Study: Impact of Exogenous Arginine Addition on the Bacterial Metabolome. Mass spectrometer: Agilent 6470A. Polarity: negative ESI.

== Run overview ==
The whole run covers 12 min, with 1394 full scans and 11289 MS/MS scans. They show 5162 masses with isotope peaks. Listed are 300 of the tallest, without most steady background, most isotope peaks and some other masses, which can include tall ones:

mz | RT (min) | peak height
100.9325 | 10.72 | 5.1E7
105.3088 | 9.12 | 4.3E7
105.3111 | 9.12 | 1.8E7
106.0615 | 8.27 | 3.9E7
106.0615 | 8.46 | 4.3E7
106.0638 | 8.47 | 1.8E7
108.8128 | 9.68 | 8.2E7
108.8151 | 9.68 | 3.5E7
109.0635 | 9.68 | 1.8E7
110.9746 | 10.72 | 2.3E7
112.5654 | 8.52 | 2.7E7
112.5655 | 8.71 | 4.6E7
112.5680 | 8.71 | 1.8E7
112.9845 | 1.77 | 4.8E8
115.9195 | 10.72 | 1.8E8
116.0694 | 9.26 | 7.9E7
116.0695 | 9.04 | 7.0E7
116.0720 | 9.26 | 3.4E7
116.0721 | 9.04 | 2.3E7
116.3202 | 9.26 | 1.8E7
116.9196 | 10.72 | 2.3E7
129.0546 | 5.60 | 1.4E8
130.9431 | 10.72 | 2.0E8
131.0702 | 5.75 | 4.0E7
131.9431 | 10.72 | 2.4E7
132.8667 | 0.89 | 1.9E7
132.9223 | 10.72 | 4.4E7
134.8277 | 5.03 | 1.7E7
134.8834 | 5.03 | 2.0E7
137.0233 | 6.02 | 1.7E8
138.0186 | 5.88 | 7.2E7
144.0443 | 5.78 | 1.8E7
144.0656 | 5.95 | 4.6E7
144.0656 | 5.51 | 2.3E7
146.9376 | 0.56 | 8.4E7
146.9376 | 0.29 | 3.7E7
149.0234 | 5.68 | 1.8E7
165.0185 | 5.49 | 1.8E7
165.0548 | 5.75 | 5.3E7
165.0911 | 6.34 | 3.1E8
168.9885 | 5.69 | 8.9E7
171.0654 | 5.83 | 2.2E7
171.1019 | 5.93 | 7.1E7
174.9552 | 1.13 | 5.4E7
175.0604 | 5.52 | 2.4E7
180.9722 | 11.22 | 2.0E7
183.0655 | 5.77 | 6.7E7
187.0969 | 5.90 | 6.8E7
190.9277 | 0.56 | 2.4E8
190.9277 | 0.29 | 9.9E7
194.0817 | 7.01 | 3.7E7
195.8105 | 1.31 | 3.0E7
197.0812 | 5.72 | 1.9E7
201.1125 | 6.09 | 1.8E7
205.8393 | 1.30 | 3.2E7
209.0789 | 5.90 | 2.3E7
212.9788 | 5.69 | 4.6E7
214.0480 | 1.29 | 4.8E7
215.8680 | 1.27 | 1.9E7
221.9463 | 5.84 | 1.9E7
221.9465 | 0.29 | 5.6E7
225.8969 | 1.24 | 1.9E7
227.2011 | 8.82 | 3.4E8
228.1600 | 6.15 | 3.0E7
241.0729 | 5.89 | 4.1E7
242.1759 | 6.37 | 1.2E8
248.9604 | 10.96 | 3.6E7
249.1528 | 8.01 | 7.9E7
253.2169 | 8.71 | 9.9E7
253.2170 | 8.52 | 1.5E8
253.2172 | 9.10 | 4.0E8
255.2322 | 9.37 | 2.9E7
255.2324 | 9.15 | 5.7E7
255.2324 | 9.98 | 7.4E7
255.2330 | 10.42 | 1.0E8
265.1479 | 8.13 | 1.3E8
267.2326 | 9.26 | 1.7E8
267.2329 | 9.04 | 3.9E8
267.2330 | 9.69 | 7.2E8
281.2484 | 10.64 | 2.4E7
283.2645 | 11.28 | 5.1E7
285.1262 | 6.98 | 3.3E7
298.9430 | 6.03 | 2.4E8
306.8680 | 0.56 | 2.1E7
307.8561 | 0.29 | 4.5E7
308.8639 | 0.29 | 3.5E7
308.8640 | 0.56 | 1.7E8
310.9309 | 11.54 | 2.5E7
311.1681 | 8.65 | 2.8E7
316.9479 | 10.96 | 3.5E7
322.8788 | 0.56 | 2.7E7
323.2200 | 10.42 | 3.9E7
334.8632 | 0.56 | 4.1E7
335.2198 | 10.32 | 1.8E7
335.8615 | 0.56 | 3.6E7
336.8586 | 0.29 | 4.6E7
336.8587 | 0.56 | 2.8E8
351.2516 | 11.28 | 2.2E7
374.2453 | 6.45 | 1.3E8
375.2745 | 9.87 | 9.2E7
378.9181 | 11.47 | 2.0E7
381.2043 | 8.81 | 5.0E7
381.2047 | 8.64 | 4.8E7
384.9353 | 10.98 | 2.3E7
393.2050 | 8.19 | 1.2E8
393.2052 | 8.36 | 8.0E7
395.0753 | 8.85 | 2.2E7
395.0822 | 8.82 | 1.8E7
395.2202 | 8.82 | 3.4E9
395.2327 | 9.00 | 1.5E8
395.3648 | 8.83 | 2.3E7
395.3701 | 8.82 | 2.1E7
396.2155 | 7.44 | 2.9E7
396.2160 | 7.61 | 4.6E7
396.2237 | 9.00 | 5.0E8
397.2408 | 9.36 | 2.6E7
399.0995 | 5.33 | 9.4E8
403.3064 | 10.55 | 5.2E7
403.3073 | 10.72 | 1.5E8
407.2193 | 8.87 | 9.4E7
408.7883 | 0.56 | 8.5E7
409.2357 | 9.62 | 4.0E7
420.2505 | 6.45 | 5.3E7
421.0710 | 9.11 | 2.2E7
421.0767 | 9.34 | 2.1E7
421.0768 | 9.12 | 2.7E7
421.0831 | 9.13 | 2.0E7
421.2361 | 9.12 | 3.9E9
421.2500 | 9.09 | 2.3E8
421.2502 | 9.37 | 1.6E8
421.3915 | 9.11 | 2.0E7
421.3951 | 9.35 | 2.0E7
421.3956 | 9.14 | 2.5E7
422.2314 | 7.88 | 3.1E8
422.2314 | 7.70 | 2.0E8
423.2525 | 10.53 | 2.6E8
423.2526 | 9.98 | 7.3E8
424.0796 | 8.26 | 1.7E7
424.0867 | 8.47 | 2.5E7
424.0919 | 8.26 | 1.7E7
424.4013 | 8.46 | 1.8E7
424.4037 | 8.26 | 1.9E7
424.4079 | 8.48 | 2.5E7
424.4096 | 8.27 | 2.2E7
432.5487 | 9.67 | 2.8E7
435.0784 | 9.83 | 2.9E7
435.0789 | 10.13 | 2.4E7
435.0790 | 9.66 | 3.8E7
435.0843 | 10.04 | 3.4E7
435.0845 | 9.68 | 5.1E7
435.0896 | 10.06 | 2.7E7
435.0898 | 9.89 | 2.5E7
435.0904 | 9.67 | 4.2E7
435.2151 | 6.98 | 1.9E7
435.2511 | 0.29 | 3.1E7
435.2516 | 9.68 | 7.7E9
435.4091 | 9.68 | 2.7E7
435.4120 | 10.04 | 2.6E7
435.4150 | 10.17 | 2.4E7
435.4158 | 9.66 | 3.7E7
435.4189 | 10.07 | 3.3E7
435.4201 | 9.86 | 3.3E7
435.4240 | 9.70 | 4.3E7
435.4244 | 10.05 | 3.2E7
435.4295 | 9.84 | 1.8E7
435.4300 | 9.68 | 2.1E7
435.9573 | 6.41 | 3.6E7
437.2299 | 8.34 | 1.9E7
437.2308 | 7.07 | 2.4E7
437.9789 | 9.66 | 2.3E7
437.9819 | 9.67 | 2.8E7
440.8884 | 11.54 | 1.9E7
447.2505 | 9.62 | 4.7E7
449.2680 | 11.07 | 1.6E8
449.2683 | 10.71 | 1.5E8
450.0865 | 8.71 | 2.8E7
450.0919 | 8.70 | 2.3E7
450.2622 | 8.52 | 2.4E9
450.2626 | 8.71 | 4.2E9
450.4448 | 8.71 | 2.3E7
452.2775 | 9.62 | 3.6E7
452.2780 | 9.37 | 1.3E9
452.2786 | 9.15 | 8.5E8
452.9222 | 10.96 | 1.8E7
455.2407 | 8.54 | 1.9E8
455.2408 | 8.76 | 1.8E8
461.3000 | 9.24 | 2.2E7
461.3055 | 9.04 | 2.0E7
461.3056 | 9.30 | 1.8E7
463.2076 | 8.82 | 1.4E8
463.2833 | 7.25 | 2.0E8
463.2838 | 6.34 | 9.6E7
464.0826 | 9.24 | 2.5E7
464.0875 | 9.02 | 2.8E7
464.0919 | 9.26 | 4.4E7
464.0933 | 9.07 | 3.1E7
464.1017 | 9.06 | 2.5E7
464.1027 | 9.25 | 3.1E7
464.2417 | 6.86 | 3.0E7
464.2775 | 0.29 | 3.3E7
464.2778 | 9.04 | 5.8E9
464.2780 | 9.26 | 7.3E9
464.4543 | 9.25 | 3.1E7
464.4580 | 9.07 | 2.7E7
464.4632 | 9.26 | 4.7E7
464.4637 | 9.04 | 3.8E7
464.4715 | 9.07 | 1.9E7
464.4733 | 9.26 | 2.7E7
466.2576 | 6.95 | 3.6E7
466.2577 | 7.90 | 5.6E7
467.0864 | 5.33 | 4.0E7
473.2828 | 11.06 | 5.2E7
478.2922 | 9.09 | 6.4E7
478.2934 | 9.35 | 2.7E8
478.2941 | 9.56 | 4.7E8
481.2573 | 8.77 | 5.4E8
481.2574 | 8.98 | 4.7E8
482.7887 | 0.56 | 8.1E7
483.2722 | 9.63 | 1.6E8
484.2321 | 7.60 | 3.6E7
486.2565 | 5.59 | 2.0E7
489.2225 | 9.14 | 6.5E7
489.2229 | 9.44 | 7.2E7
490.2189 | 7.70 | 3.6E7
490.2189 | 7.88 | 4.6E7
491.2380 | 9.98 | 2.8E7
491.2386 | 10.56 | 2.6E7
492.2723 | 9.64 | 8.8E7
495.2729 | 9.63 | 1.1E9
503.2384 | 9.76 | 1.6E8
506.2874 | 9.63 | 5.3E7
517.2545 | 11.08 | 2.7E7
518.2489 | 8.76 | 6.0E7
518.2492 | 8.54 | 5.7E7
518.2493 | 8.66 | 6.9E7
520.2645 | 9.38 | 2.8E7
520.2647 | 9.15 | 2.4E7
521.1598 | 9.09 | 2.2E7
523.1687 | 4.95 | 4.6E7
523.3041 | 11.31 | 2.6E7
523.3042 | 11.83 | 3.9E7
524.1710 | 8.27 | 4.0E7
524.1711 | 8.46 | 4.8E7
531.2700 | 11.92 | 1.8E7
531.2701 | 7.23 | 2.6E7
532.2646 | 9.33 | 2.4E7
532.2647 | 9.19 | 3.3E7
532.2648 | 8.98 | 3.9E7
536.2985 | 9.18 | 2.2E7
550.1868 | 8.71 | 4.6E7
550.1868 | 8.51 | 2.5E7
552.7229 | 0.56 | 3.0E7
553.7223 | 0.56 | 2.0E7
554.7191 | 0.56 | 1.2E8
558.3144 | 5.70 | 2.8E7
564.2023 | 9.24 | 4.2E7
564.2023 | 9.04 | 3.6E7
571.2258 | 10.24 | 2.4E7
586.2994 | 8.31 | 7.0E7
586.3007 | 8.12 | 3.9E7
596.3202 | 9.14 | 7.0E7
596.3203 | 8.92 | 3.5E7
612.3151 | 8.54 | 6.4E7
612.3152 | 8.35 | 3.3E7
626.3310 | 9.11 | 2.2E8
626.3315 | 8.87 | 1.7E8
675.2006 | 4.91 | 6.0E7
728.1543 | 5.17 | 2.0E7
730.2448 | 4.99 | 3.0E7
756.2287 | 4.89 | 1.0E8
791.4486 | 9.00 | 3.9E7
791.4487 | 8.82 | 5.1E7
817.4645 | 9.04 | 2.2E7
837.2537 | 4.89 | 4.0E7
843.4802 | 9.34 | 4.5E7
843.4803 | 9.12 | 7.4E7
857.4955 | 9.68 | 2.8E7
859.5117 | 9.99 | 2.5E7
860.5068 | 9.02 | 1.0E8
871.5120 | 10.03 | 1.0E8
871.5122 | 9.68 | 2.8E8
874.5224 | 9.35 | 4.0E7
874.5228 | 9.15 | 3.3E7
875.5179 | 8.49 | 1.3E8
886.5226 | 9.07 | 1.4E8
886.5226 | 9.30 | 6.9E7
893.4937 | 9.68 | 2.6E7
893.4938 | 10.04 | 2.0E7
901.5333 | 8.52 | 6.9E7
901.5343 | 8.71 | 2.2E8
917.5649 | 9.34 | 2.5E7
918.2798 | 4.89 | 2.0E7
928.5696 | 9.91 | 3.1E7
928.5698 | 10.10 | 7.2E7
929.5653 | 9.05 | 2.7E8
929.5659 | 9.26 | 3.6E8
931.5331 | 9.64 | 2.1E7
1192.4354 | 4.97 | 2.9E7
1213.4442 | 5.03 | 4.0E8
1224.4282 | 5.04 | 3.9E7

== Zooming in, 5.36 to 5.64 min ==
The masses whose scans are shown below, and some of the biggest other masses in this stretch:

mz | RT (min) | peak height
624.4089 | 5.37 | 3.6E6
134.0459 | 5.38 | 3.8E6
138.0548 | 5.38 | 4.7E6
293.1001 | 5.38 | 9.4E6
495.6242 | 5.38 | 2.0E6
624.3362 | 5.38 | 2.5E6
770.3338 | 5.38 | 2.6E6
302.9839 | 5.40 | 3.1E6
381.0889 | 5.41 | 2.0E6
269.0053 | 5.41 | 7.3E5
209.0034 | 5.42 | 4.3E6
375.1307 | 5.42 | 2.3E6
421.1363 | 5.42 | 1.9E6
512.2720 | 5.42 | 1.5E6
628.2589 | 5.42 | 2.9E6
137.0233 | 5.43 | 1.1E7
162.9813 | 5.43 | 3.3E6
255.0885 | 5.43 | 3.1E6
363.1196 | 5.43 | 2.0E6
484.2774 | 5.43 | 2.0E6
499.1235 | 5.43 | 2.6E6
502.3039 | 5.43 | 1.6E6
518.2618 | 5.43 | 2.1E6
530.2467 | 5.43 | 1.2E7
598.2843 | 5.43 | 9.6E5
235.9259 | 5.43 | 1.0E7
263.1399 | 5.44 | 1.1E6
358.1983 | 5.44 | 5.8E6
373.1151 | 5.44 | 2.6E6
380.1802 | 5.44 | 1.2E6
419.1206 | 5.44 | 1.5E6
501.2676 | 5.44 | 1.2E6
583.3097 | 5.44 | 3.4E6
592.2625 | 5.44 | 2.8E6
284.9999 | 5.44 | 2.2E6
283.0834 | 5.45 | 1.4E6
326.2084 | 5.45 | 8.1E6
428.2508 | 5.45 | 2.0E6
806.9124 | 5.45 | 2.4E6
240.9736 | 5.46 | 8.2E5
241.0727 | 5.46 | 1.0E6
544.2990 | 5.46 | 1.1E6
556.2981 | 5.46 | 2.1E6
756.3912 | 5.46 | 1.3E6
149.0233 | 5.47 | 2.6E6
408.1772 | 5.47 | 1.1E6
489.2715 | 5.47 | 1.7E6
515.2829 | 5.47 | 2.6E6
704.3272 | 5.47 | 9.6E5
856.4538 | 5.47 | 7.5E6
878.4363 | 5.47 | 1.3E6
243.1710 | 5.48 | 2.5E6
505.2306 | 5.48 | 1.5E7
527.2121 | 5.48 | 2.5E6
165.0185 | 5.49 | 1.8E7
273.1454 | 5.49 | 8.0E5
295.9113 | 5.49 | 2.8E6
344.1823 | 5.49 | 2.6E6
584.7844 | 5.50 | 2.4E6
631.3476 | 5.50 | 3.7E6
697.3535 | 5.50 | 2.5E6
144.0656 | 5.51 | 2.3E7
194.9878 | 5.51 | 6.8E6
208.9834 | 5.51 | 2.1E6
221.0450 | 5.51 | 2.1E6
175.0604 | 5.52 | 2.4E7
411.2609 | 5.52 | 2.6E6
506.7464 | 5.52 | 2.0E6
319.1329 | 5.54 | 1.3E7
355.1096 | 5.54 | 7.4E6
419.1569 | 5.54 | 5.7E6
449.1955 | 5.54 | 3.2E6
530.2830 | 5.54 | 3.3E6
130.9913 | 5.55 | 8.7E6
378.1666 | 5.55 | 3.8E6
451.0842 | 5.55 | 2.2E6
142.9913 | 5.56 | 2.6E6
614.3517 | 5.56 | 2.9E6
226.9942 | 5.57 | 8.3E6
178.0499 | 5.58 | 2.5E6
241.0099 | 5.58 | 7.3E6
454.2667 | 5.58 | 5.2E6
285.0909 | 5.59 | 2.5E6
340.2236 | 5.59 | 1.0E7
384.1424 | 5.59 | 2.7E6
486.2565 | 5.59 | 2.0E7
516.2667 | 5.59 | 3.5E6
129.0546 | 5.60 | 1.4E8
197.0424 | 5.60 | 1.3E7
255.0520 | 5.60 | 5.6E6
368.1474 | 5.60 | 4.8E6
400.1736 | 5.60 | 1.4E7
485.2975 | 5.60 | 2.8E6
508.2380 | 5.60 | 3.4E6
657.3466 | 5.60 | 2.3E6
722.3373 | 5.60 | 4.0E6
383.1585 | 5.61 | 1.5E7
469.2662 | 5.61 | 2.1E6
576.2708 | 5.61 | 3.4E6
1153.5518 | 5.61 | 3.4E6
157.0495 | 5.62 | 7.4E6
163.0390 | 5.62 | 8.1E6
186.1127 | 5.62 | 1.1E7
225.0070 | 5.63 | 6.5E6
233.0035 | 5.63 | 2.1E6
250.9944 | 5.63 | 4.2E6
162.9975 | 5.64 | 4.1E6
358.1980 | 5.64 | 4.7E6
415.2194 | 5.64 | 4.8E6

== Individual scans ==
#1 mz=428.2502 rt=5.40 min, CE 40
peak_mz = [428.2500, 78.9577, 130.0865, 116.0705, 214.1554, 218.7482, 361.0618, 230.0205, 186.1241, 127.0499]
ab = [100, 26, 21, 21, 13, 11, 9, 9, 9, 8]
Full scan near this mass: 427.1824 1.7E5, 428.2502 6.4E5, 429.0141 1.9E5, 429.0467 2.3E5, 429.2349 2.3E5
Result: No formula scored well. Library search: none.

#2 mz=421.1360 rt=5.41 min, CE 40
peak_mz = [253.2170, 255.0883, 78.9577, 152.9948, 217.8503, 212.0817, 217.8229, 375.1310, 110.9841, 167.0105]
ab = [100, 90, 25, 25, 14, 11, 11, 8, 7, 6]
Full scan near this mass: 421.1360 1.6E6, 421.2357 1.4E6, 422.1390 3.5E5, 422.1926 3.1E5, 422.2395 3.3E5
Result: The ion is C18H21N4O8-. Much of the strong signal is not assigned to this ion. The spectrum may be mixed.

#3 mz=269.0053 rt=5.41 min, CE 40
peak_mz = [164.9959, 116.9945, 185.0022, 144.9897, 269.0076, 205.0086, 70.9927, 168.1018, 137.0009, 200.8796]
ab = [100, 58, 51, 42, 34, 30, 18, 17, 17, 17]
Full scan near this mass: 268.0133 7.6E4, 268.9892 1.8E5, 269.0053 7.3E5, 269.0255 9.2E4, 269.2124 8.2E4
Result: The ion is C7H4F7O3-. (p = 0.90).
Peaks: 70.9927 C3FO-; 116.9945 C5F3-; 164.9959 C6HF4O-; 205.0086 C6H3F6O- (CHFO2 lost)

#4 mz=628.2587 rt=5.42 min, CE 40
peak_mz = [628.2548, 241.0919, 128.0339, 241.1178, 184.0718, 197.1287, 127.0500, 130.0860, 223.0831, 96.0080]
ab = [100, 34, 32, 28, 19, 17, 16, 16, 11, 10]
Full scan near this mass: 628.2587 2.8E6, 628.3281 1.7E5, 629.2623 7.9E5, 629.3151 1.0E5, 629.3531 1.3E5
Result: No formula scored well. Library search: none.

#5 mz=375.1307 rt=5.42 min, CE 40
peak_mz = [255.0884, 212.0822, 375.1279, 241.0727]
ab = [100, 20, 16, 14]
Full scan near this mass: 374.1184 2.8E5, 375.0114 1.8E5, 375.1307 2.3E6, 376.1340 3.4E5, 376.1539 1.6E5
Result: Riboflavin, C17H20N4O6, [M-H]-, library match (level 2). SMILES Cc1cc2nc3c(=O)[nH]c(=O)nc-3n(CC(O)C(O)C(O)CO)c2cc1C.
Peaks: 212.0822 C12H10N3O-; 241.0727 C12H9N4O2- (piece *n1c2nc(=O)[nH]c(=O)c-2nc2cc(C)c(C)cc21); 255.0884 C13H11N4O2- (piece *Cn1c2nc(=O)[nH]c(=O)c-2nc2cc(C)c(C)cc21); 375.1279 C17H19N4O6- precursor

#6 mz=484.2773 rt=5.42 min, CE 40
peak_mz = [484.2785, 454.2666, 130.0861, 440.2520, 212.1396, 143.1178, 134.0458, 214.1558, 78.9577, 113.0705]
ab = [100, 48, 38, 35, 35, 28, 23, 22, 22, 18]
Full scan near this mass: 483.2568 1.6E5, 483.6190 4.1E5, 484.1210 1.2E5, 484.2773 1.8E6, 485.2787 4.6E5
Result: Ion formula probably C22H38N5O7-. Another ion of the same compound would help confirm this. (p = 0.73).
Peaks: 130.0861 C6H12NO2-; 143.1178 C7H15N2O-; 212.1396 C10H18N3O2-; 214.1558 C10H20N3O2-; 440.2520 C20H34N5O6- (C2H4O lost); 454.2666 C21H36N5O6- (CH2O lost); 484.2785 C22H38N5O7- precursor

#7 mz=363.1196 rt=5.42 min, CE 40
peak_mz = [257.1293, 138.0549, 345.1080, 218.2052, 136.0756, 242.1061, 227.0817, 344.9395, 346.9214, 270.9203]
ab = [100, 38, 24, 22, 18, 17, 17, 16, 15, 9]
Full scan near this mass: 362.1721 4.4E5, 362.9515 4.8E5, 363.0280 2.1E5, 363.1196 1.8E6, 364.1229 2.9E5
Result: Mass differences fit H2O to 345.1080. Ranked ion formulas (unconfirmed): C17H19N2O7- 0.86. If right, neutral C17H20N2O7, [M-H]-. Assuming C17H19N2O7-: assigned ions: 345.1080 C17H17N2O6-, 257.1293 C15H17N2O2-, 227.0817 C13H11N2O2-, 138.0549 C7H8NO2-, 136.0756 C8H10NO-. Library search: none.

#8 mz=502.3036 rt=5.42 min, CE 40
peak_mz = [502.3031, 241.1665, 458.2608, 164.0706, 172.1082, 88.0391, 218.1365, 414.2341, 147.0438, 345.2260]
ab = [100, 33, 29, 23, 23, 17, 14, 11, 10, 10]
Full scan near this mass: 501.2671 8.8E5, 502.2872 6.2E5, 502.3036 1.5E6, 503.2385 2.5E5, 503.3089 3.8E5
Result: No formula scored well. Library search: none.

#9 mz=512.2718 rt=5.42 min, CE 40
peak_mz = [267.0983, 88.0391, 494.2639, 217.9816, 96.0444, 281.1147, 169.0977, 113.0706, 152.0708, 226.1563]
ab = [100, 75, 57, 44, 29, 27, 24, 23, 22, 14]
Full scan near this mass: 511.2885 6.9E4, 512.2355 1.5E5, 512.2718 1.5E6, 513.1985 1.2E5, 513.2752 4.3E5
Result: No formula scored well. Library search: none.

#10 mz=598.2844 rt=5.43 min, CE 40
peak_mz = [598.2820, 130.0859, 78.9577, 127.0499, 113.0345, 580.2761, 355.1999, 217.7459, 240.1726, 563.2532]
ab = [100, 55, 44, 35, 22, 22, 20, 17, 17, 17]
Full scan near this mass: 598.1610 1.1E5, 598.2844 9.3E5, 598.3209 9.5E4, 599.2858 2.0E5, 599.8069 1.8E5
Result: No formula scored well. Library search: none.

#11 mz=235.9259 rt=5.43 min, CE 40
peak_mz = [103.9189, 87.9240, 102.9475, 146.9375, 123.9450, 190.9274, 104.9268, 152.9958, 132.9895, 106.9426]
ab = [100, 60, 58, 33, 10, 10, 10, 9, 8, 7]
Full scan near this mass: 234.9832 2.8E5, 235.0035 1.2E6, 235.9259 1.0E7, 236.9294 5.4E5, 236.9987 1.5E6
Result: Likely inorganic or metal-containing ion. (p = 0.80)

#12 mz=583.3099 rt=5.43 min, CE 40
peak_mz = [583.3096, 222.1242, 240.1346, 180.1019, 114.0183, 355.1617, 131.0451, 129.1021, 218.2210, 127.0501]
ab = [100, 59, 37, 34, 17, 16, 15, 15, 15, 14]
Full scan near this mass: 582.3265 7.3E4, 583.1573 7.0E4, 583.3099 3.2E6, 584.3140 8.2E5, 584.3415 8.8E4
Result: No formula scored well. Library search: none.

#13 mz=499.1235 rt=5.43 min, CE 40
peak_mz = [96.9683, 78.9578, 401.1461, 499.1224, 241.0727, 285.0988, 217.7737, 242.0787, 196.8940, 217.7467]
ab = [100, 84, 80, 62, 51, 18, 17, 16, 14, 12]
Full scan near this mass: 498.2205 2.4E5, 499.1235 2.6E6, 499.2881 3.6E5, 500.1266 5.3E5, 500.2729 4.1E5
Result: Ion formula probably C19H24N4O10P-. (p = 0.55).
Peaks: 78.9578 O3P-; 96.9683 H2O4P-; 401.1461 C19H21N4O6- (H3PO4 lost); 499.1224 C19H24N4O10P- precursor

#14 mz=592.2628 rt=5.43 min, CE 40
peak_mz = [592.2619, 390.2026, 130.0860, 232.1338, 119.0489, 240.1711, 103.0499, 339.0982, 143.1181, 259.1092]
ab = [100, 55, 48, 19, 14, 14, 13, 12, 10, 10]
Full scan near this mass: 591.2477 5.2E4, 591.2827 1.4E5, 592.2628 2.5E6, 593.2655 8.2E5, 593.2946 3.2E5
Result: Ion C27H38N5O10-, likely [M-H]- of C27H39N5O10; structure open. (p = 0.90). Likely class: Polypeptides.
Peaks: 103.0499 C3H7N2O2-; 119.0489 C8H7O-; 130.0860 C6H12NO2-; 143.1181 C7H15N2O-; 232.1338 C14H18NO2-; 240.1711 C12H22N3O2-; 259.1092 C17H13N3-•; 339.0982 C18H15N2O5-; 390.2026 C20H28N3O5-; 592.2619 C27H38N5O10- precursor

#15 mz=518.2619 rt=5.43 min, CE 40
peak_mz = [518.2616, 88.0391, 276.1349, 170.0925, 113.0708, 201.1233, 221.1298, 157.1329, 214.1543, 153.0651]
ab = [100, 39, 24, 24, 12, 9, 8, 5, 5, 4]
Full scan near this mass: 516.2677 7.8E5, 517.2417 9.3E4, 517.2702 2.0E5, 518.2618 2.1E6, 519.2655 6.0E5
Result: No formula scored well. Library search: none.

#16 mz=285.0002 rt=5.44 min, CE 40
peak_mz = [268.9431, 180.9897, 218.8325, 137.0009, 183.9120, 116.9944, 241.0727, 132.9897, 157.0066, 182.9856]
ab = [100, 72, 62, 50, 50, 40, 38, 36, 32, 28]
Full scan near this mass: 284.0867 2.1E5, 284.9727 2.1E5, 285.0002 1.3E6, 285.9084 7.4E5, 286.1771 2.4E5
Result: The ion is C7H4F7O4-. A better scan would help confirm this.

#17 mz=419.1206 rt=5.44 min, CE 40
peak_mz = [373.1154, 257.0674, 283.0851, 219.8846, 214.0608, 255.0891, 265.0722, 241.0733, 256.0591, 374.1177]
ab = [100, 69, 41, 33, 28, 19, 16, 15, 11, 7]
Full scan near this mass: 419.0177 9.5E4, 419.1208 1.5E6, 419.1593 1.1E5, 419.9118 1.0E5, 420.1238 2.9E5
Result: The ion is C18H19N4O8-. Another ion of the same compound would help confirm this. (p = 0.91).
Peaks: 214.0608 C11H8N3O2-; 256.0591 C14H10NO4-; 257.0674 C12H9N4O3-; 265.0722 C14H9N4O2-; 283.0851 C16H13NO4-•; 373.1154 C17H17N4O6- (CH2O2 lost)

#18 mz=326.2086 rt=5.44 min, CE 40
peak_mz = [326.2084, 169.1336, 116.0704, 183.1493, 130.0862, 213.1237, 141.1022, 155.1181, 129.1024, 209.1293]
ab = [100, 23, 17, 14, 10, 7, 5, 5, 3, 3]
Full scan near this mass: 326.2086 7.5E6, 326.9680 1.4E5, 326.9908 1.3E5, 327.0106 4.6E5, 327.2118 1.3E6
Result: Ion C16H28N3O4-, likely [M-H]- of C16H29N3O4; structure open. (p = 1.00).
Peaks: 116.0704 C5H10NO2-; 129.1024 C6H13N2O-; 130.0862 C6H12NO2-; 141.1022 C7H13N2O-; 155.1181 C8H15N2O-; 169.1336 C9H17N2O-; 183.1493 C10H19N2O-; 209.1293 C11H17N2O2-; 213.1237 C10H17N2O3-; 326.2084 C16H28N3O4- precursor
Structure candidates for C16H29N3O4 [M-H]-, most likely first: Ile-Pro-Val, CCC(C)C(N)C(=O)N1CCCC1C(=O)NC(C(=O)O)C(C)C 0.18; Leu-Pro-Val, CC(C)CC(N)C(=O)N1CCCC1C(=O)NC(C(=O)O)C(C)C 0.04; something else 0.78

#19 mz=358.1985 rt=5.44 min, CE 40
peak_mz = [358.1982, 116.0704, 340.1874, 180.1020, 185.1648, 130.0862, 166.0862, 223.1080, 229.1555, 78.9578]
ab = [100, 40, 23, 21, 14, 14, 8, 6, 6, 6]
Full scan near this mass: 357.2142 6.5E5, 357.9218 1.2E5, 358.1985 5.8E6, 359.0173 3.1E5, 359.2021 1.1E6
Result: Ion C16H28N3O6-, likely [M-H]- of C16H29N3O6; structure open. (p = 0.99).
Peaks: 116.0704 C5H10NO2-; 130.0862 C6H12NO2-; 166.0862 C9H12NO2-; 180.1020 C10H14NO2-; 185.1648 C10H21N2O-; 223.1080 C11H15N2O3-; 229.1555 C11H21N2O3-; 340.1874 C16H26N3O5- (H2O lost); 358.1982 C16H28N3O6- precursor
Structure candidates for C16H29N3O6 [M-H]-, most likely first: Glu-Leu-Val, CC(C)CC(NC(=O)C(N)CCC(=O)O)C(=O)NC(C(=O)O)C(C)C 0.19; Glu-Ile-Val, CCC(C)C(NC(=O)C(N)CCC(=O)O)C(=O)NC(C(=O)O)C(C)C 0.10; something else 0.71

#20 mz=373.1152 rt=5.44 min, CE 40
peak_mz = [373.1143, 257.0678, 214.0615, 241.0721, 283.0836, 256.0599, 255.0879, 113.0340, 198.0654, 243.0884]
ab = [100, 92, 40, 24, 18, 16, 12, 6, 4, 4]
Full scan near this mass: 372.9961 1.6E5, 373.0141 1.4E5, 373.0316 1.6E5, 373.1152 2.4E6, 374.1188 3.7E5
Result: Appears at about the same time as scan 17, which has this ion among its fragments, so it may be a piece broken off in the ion source. Going by this scan only: Ion C17H17N4O6-, likely [M-H]- of C17H18N4O6; structure open. (p = 0.91).
Peaks: 113.0340 C4H5N2O2-; 198.0654 C11H8N3O-; 214.0615 C11H8N3O2-; 241.0721 C12H9N4O2-; 243.0884 C12H11N4O2-; 255.0879 C13H11N4O2-; 256.0599 C14H10NO4-; 373.1143 C17H17N4O6- precursor

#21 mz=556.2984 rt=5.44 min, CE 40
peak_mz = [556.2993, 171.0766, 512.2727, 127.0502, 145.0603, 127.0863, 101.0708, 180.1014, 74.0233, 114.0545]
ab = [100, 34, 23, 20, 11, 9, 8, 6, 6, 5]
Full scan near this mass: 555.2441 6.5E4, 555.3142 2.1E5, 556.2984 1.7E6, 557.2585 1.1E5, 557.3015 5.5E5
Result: No formula scored well. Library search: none.

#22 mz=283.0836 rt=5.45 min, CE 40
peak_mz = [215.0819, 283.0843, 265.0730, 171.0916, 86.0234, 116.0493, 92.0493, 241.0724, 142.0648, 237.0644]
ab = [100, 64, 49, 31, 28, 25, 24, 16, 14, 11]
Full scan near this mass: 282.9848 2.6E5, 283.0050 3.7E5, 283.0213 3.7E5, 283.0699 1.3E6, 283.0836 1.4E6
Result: Elutes with scan 20, whose fragments include this mass, so it may be a piece formed before the scan. Without that clue: Ion C14H11N4O3-, likely [M-H]- of C14H12N4O3; structure open. (p = 0.72) The spectrum may be mixed.
Peaks: 86.0234 C3H4NO2-; 92.0493 C6H6N-; 116.0493 C8H6N-; 142.0648 C10H8N-; 171.0916 C11H11N2-; 215.0819 C12H11N2O2- (C2N2O lost); 241.0724 C12H9N4O2- (C2H2O lost); 265.0730 C14H9N4O2- (H2O lost); 283.0843 C14H11N4O3- precursor

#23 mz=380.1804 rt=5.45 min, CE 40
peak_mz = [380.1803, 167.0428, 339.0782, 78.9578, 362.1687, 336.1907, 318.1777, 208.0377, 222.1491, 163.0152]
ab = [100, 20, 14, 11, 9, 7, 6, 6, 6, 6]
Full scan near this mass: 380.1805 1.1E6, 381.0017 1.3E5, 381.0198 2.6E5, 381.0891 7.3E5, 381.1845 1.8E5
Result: Comes out with scan 19, and together they fit one molecule, C16H29N3O6, as [M-H]- there and [M+Na-2H]- here. That would make the ion C16H27N3NaO6-.
Peaks: 167.0428 C5H8N2NaO3-; 222.1491 C13H20NO2-; 318.1777 C15H25N3NaO3- (CH2O3 lost); 336.1907 C15H27N3NaO4- (CO2 lost); 362.1687 C16H25N3NaO5- (H2O lost); 380.1803 C16H27N3NaO6- precursor

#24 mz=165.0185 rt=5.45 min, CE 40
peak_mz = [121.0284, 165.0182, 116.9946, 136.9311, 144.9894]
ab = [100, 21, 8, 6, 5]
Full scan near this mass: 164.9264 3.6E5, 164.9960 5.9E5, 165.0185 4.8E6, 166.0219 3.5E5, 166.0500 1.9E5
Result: Ion C8H5O4-, likely [M-H]- of C8H6O4; structure open. (p = 0.91).
Peaks: 121.0284 C7H5O2- (CO2 lost); 165.0182 C8H5O4- precursor
Structure candidates for C8H6O4 [M-H]-, most likely first: Terephthalic acid, O=C(O)c1ccc(C(=O)O)cc1 0.28; something else 0.72

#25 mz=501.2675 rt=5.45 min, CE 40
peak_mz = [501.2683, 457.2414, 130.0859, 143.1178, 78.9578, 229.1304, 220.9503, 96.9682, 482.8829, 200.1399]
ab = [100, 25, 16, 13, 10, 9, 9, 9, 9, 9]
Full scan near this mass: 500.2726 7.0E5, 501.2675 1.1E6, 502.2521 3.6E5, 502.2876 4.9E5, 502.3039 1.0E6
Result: No formula scored well. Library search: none.

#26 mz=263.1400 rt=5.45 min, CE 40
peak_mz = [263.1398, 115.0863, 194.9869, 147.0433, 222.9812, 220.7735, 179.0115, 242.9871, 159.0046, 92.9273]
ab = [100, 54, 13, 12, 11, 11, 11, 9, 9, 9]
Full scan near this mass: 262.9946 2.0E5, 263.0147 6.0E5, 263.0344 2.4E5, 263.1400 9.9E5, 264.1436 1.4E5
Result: [M-H]- of C14H20N2O3; probably Valylphenylalanine, CC(C)C(N)C(=O)NC(Cc1ccccc1)C(=O)O or a near isomer. The spectrum may be mixed.

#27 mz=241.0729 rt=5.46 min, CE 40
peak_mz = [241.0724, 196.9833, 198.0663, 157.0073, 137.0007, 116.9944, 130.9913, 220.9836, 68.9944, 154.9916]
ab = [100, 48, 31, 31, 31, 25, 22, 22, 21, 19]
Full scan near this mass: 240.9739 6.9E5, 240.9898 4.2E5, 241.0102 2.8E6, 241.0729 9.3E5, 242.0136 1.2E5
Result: Comes out with scan 20, whose fragments include this mass, so it may be a piece broken off in the ion source. From this scan alone: Mass differences fit HNCO to 198.0663. No formula scored well. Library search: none. The spectrum may be mixed.

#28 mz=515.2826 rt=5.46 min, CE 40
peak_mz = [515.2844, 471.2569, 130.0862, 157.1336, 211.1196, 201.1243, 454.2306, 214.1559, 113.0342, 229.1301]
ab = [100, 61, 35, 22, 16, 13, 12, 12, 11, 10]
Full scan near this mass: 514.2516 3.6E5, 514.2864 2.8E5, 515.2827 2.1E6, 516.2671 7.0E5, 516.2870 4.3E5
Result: No formula scored well. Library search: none.

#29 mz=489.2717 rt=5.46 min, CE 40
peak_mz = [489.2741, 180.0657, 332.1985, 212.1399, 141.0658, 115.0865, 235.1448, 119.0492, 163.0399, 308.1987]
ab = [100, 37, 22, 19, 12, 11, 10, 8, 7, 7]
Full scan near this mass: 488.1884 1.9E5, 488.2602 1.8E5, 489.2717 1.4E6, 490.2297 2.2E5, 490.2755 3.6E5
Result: No formula scored well. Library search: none.

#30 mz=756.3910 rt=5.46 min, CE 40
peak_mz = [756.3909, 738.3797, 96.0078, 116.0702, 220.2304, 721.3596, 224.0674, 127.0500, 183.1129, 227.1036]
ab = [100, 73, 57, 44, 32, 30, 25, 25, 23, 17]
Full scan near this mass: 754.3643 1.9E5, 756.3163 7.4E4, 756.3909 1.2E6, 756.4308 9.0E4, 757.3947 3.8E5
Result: Mass differences fit H2O to 738.3797. No formula scored well. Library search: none.

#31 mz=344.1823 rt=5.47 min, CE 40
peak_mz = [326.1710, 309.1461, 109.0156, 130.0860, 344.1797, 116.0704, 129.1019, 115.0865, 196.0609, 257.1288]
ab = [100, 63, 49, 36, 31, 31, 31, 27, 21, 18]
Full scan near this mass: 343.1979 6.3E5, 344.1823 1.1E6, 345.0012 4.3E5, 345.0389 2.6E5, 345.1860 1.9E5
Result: Ion C15H26N3O6-, likely [M-H]- of C15H27N3O6; structure open. (p = 0.99).
Peaks: 109.0156 C5H3NO2-•; 115.0865 C5H11N2O-; 116.0704 C5H10NO2-; 129.1019 C6H13N2O-; 130.0860 C6H12NO2-; 196.0609 C9H10NO4-; 326.1710 C15H24N3O5- (H2O lost); 344.1797 C15H26N3O6- precursor

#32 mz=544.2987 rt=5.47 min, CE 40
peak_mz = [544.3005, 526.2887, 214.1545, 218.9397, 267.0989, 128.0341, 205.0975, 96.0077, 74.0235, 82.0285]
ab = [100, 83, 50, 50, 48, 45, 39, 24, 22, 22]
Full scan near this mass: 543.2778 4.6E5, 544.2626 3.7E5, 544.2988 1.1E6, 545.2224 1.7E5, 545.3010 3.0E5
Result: Mass differences fit H2O to 526.2887. No formula scored well. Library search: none.

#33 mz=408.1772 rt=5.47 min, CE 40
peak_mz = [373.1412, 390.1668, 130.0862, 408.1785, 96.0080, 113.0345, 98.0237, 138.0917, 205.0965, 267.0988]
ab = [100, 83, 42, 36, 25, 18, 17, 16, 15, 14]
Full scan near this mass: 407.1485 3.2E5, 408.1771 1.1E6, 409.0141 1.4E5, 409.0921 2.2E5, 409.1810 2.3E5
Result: The ion is C19H26N3O7-. (p = 0.97). Likely class: Polypeptides. A better scan would help confirm this.
Peaks: 96.0080 C4H2NO2-; 98.0237 C4H4NO2-; 113.0345 C4H5N2O2-; 130.0862 C6H12NO2-; 138.0917 C8H12NO-; 205.0965 C11H13N2O2-; 267.0988 C12H15N2O5-; 390.1668 C19H24N3O6- (H2O lost); 408.1785 C19H26N3O7- precursor

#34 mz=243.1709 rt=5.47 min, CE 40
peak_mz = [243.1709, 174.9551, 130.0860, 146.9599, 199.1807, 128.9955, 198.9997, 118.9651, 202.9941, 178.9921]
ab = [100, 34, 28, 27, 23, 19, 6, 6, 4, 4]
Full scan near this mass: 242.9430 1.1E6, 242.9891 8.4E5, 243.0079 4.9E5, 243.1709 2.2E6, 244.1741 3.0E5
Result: Ion C12H23N2O3-, likely [M-H]- of C12H24N2O3; structure open. The spectrum may be mixed.

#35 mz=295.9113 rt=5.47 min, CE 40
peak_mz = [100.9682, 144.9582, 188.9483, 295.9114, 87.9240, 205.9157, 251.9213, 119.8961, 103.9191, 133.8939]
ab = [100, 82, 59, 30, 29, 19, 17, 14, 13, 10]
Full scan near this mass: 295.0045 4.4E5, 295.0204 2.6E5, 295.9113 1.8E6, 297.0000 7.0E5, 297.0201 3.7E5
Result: Likely inorganic or metal-containing ion. (p = 0.80)

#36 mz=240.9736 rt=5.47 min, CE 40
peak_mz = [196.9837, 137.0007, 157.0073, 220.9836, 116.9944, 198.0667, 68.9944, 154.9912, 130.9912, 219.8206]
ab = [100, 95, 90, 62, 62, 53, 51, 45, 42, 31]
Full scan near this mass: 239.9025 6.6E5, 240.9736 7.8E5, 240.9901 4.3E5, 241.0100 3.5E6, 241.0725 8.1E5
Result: Ion formula probably C5F7O3-. The spectrum may be mixed.

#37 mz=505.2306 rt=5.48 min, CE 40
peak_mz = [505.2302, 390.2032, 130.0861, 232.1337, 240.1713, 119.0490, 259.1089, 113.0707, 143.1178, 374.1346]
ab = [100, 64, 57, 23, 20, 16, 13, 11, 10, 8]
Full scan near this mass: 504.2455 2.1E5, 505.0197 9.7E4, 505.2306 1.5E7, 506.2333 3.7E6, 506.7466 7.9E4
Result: Ion C24H33N4O8-, likely [M-H]- of C24H34N4O8; structure open. (p = 0.97).
Peaks: 113.0707 C5H9N2O-; 119.0490 C8H7O-; 130.0861 C6H12NO2-; 143.1178 C7H15N2O-; 232.1337 C14H18NO2-; 240.1713 C12H22N3O2-; 259.1089 C14H15N2O3-; 374.1346 C18H20N3O6-; 505.2302 C24H33N4O8- precursor

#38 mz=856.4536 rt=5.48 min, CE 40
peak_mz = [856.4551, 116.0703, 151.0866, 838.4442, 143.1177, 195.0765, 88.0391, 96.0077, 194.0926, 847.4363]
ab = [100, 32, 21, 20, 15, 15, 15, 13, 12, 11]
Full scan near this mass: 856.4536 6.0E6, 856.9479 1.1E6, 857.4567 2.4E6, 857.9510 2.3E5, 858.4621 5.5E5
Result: No formula scored well. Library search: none.

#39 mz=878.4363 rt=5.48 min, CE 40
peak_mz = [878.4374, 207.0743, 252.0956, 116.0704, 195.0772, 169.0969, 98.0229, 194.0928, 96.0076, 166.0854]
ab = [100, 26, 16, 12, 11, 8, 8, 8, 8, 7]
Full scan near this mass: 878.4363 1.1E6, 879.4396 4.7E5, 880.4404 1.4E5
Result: No formula scored well. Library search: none.

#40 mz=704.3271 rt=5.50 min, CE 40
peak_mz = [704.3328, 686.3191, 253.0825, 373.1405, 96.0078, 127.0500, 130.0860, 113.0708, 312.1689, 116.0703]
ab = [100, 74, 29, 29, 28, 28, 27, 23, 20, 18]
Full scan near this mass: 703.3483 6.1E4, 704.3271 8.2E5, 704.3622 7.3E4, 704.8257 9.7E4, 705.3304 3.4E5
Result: No formula scored well. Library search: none.

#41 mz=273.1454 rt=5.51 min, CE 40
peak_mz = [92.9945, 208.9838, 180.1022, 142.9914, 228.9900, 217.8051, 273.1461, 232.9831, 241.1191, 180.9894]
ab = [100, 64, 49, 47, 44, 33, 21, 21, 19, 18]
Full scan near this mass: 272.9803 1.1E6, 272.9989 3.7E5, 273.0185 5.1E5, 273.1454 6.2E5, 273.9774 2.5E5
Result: No formula scored well. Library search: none. The spectrum may be mixed.

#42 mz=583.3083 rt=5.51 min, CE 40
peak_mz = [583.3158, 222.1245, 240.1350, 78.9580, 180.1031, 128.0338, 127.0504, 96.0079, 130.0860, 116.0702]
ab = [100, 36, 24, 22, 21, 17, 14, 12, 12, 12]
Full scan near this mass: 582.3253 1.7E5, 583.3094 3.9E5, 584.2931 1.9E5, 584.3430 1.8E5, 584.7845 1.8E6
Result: No formula scored well. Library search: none.

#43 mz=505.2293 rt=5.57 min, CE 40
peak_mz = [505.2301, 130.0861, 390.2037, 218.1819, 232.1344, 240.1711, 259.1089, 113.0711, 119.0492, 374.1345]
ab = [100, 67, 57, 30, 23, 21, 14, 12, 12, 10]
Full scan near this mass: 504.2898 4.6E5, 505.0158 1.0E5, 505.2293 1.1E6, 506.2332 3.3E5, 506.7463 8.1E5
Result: Ion C24H33N4O8-, likely [M-H]- of C24H34N4O8; structure open. (p = 0.92).
Peaks: 113.0711 C5H9N2O-; 119.0492 C8H7O-; 130.0861 C6H12NO2-; 232.1344 C14H18NO2-; 240.1711 C12H22N3O2-; 259.1089 C14H15N2O3-; 374.1345 C18H20N3O6-; 505.2301 C24H33N4O8- precursor

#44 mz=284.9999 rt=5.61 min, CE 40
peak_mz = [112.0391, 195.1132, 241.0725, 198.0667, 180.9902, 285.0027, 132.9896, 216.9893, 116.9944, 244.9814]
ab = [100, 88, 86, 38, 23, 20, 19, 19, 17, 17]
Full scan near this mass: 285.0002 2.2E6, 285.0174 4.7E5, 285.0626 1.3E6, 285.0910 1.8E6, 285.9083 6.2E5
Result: No formula scored well. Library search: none. The spectrum may be mixed.

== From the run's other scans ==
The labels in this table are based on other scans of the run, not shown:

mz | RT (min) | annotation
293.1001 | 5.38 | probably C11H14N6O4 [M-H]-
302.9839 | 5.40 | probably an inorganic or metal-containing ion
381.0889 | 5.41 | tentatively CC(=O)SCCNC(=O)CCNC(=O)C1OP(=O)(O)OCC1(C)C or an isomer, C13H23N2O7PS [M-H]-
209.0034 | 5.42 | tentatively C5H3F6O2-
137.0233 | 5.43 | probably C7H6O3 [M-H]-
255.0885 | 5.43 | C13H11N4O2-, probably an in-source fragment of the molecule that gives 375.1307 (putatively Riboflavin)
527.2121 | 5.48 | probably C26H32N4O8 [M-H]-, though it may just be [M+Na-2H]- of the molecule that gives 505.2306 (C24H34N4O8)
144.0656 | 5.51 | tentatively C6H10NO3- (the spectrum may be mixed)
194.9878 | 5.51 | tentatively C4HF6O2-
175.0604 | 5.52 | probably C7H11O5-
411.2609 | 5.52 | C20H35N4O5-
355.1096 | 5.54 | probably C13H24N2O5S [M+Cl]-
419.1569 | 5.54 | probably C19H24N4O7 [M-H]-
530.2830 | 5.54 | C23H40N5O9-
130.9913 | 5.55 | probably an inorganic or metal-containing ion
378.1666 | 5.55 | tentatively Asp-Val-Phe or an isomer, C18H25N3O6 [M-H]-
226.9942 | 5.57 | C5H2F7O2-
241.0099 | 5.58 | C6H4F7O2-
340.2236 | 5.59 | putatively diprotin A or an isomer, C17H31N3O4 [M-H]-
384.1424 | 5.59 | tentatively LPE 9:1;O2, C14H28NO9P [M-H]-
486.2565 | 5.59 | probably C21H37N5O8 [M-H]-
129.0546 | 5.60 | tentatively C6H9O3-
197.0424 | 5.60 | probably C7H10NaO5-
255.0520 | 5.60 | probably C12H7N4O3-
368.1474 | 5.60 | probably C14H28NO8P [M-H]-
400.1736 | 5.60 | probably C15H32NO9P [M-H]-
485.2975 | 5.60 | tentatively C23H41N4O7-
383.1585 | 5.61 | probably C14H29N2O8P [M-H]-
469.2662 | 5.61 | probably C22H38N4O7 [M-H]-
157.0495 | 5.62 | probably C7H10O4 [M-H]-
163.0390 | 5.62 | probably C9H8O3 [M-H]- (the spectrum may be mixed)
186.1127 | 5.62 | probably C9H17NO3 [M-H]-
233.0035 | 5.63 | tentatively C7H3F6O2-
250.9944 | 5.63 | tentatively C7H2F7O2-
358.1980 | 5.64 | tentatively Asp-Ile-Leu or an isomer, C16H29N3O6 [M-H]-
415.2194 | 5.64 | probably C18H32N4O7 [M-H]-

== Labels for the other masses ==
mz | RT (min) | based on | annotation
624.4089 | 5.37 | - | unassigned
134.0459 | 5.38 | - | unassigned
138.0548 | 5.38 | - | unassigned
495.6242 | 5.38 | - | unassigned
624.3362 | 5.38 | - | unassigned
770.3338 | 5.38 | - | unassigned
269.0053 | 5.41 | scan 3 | C7H4F7O3-
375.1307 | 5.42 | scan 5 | putatively Riboflavin, C17H20N4O6 [M-H]-
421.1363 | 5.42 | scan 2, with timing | probably [M+HCOO]- of the molecule that gives 375.1307 (putatively Riboflavin)
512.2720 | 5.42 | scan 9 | unassigned
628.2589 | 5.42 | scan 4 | unassigned
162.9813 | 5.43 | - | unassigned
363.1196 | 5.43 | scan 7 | unassigned
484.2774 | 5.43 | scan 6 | tentatively C22H38N5O7-
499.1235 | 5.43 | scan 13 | tentatively C19H24N4O10P-
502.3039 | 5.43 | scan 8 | unassigned
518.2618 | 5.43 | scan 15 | unassigned
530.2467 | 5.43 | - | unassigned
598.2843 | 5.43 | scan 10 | unassigned
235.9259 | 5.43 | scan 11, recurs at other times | probably an inorganic or metal-containing ion (perhaps background, or a peak's tail)
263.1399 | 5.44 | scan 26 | likely Valylphenylalanine or an isomer, C14H20N2O3 [M-H]- (the spectrum may be mixed)
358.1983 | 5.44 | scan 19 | probably C16H29N3O6 [M-H]-
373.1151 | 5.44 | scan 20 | probably C17H18N4O6 [M-H]-
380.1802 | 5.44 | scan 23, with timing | probably [M+Na-2H]- of the molecule that gives 358.1983 (C16H29N3O6)
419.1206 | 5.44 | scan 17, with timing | probably [M+HCOO]- of the molecule that gives 373.1151 (C17H18N4O6)
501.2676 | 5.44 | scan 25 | unassigned
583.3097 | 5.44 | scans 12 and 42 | unassigned
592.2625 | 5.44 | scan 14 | probably C27H39N5O10 [M-H]-
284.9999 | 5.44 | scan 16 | probably C7H4F7O4-
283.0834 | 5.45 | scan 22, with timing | C14H11N4O3-, probably an in-source fragment of the molecule that gives 373.1151 (C17H18N4O6)
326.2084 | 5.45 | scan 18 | probably C16H29N3O4 [M-H]-
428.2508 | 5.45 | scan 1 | unassigned
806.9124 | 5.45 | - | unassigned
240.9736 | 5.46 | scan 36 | tentatively C5F7O3- (the spectrum may be mixed)
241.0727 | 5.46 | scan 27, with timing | probably an in-source fragment of the molecule that gives 373.1151 (C17H18N4O6)
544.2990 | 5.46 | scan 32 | unassigned
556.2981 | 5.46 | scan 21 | unassigned
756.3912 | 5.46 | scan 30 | unassigned
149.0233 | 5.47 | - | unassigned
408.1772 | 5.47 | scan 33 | probably C19H26N3O7-
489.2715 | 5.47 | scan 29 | unassigned
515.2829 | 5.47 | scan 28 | unassigned
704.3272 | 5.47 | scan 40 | unassigned
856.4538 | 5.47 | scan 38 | unassigned
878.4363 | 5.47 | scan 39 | unassigned
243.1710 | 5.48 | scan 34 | probably C12H24N2O3 [M-H]- (the spectrum may be mixed)
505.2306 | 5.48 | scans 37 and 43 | probably C24H34N4O8 [M-H]-
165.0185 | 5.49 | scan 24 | probably C8H6O4 [M-H]-
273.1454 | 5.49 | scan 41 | unassigned
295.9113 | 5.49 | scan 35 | probably an inorganic or metal-containing ion
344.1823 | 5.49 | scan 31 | probably C15H27N3O6 [M-H]-
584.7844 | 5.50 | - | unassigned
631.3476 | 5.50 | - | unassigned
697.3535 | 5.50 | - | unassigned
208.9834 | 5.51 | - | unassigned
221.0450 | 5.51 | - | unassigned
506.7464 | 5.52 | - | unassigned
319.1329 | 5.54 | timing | probably [M-H]- of the molecule that gives 355.1096 (C13H24N2O5S)
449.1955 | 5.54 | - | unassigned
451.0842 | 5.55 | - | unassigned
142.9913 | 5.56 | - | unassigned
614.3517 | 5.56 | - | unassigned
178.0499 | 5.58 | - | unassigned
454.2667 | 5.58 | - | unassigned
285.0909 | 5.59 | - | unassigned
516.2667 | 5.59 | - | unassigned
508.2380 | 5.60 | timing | probably [M+Na-2H]- of the molecule that gives 486.2565 (C21H37N5O8)
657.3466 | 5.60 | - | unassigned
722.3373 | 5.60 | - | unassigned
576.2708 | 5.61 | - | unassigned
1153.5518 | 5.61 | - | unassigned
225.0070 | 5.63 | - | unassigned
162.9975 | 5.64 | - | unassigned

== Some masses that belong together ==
- At 5.42 min, 3 masses probably come from one molecule, putatively Riboflavin (C17H20N4O6): 375.1307 [M-H]-, 421.1363 [M+HCOO]- and 255.0885 fragment.
- At 5.44 min, 2 masses probably come from one molecule, C16H29N3O6: 358.1983 [M-H]- and 380.1802 [M+Na-2H]-.
- At 5.44 min, 4 masses probably come from one molecule, C17H18N4O6: 373.1151 [M-H]-, 419.1206 [M+HCOO]-, 241.0727 fragment and 283.0834 fragment.
- At 5.54 min, 2 masses probably come from one molecule, C13H24N2O5S: 355.1096 [M+Cl]- and 319.1329 [M-H]-.
- At 5.59 min, 2 masses probably come from one molecule, C21H37N5O8: 486.2565 [M-H]- and 508.2380 [M+Na-2H]-.